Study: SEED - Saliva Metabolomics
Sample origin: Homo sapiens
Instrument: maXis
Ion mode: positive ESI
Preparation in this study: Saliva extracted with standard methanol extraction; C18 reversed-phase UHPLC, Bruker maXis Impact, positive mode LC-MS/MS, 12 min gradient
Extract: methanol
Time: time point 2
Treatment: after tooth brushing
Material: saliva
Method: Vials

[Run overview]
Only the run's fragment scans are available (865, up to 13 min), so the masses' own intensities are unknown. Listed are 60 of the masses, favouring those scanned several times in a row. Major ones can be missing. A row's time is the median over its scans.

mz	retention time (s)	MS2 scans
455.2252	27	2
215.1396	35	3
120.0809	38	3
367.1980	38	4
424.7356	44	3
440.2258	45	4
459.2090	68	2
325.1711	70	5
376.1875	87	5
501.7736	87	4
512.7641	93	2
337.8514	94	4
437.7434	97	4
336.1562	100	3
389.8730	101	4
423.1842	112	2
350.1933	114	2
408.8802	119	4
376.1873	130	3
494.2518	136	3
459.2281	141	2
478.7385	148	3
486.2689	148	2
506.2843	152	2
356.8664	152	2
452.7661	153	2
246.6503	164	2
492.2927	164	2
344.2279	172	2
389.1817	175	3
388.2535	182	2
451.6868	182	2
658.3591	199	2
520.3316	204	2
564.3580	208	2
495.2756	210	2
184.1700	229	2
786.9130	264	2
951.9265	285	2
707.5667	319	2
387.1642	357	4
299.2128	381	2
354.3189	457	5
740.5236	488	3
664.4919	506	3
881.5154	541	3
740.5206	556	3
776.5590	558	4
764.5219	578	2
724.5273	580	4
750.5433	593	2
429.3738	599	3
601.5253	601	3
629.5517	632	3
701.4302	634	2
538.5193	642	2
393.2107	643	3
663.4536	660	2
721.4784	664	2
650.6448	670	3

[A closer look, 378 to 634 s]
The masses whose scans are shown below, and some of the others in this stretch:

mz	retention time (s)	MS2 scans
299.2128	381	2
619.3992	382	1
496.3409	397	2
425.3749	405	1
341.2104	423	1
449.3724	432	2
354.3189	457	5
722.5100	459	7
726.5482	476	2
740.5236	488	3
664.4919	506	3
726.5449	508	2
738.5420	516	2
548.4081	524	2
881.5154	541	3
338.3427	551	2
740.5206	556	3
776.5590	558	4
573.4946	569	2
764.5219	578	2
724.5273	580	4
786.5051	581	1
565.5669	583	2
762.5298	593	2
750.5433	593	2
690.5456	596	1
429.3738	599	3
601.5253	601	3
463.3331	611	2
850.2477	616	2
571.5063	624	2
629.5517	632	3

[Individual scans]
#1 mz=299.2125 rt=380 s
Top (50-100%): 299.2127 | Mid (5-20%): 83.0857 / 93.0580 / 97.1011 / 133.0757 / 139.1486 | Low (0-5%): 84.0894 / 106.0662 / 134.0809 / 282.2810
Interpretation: Composition C19H27N2O+; not identified further.
Fragment ions: 299.2127 C19H27N2O+ (precursor) | 139.1486 C10H19+ | 133.0757 C8H9N2+ | 106.0662 C7H8N+ | 97.1011 C7H13+ | 93.0580 C6H7N+• | 83.0857 C6H11+

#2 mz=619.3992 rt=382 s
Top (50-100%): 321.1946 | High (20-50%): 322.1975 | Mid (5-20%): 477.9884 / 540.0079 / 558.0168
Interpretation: [2M+Na]+ of C19H26N2O; best candidate, uncertain: CC1CCC(C(C)C)C(C(=O)Nc2ccc(CC#N)cc2)C1. Another ion of the same compound would help confirm this.

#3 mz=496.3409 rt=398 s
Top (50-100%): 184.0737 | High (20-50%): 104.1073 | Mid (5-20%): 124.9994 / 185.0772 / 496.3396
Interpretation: LPC 16:0, C24H50NO7P, [M+H]+; lysophosphatidylcholine by its class-specific fragments. The spectrum gives chain length, not branching or attachment site.
Fragment ions: 496.3396 C24H51NO7P+ (precursor) | 184.0737 C5H15NO4P+ | 124.9994 C2H6O4P+ | 104.1073 C5H14NO+

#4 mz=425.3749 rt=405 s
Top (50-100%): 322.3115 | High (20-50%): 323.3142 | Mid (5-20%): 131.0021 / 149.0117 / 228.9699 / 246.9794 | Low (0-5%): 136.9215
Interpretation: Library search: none. Ranked ion formulas (unconfirmed): C25H49N2O3+ 0.25.

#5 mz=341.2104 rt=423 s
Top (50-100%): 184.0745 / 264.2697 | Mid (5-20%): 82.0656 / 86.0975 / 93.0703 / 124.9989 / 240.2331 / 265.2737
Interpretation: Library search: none. Formula: undetermined. Small ions: 93.0703 C7H9+, 86.0975 C5H12N+, 82.0656 C5H8N+.

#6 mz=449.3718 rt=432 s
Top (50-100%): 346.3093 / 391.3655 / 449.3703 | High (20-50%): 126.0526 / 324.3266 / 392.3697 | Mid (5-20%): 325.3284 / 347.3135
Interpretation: [M+Na]+ of C25H50N2O3; a weak lead is carboxymethyl-dimethyl-[3-(octadecanoylamino)propyl]azanium, CCCCCCCCCCCCCCCCCC(=O)NCCC[N+](C)(C)CC(=O)[O-] or something close to it.
Fragment ions: 449.3703 C25H50N2NaO3+ (precursor) | 391.3655 C23H48N2NaO+ | 324.3266 C21H42NO+ | 126.0526 C4H9NNaO2+

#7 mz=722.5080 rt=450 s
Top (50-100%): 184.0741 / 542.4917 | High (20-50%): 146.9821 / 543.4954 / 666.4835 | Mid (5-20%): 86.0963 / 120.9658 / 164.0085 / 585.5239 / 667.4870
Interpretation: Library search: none. Ranked ion formulas (unconfirmed): C39H74NNaO7P+ 0.08. Small ions: 86.0963 C5H12N+.

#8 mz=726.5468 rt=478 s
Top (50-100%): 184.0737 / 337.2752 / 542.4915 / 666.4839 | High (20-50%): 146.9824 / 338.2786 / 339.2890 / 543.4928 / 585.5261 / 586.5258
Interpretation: Tentative composition C41H77NO7P+. Likely class: Glycerophospholipids. This scan alone may not settle the call.
Fragment ions: 666.4839 C38H69NO6P+ | 585.5261 C39H69O3+ | 339.2890 C21H39O3+ | 337.2752 C21H37O3+ | 184.0737 C5H15NO4P+

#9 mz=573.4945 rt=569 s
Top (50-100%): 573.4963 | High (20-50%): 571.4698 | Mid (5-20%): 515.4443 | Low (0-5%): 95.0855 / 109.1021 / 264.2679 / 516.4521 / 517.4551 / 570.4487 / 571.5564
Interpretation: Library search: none. Formula: undetermined. Small ions: 109.1021 C8H13+, 95.0855 C7H11+.

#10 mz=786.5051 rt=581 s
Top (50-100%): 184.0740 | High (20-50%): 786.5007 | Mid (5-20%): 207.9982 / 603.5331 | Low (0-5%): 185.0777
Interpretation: Tentative composition C45H73NO8P+.
Fragment ions: 786.5007 C45H73NO8P+ (precursor) | 184.0740 C5H15NO4P+

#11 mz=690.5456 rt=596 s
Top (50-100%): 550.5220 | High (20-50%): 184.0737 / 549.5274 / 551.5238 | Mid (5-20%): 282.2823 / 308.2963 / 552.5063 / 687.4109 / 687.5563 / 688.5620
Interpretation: Tentative composition C38H77NO7P+.
Fragment ions: 550.5220 C35H68NO3+ | 549.5274 C36H69O3+ | 308.2963 C20H38NO+ | 184.0737 C5H15NO4P+

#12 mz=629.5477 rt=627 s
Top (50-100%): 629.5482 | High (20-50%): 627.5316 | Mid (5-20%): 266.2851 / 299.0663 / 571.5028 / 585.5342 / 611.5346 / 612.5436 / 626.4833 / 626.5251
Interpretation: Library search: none. Ranked ion formulas (unconfirmed): C36H73N2O6+ 0.75. If right, neutral C36H72N2O6, [M+H]+. Under C36H73N2O6+: assigned ions: 611.5346 C36H71N2O5+, 571.5028 C33H67N2O5+, 266.2851 C18H36N+. Precursor loses H2O to 611.5346.

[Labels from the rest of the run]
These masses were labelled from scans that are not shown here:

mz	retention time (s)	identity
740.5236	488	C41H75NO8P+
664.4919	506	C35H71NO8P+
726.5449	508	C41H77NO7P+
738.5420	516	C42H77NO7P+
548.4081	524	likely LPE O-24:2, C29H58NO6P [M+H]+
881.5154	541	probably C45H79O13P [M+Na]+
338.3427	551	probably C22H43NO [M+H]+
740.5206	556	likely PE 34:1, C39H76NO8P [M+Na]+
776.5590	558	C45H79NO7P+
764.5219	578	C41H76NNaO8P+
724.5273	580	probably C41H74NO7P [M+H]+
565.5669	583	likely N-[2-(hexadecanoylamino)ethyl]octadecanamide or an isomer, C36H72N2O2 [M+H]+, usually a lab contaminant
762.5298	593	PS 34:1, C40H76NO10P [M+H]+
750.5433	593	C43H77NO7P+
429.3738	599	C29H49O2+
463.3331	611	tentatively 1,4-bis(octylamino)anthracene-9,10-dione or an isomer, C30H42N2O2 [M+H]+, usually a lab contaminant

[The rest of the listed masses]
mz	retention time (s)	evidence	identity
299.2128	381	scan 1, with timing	probably [M+H]+ of the molecule that gives 619.3992 (tentatively CC1CCC(C(C)C)C(C(=O)Nc2ccc(CC#N)cc2)C1)
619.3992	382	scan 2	tentatively CC1CCC(C(C)C)C(C(=O)Nc2ccc(CC#N)cc2)C1, C19H26N2O [2M+Na]+
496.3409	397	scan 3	LPC 16:0, C24H50NO7P [M+H]+
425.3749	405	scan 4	unknown
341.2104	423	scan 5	unknown
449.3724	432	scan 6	tentatively carboxymethyl-dimethyl-[3-(octadecanoylamino)propyl]azanium or an isomer, C25H50N2O3 [M+Na]+, usually a lab contaminant
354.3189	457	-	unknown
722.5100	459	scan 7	unknown
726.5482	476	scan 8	tentatively C41H77NO7P+
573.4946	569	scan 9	unknown
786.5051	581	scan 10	tentatively C45H73NO8P+
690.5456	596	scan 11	tentatively C38H77NO7P+
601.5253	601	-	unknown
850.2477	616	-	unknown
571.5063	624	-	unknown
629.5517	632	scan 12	unknown

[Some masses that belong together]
- At 382 s, 2 masses probably come from one molecule, tentatively CC1CCC(C(C)C)C(C(=O)Nc2ccc(CC#N)cc2)C1 (C19H26N2O): 619.3992 [2M+Na]+ and 299.2128 [M+H]+.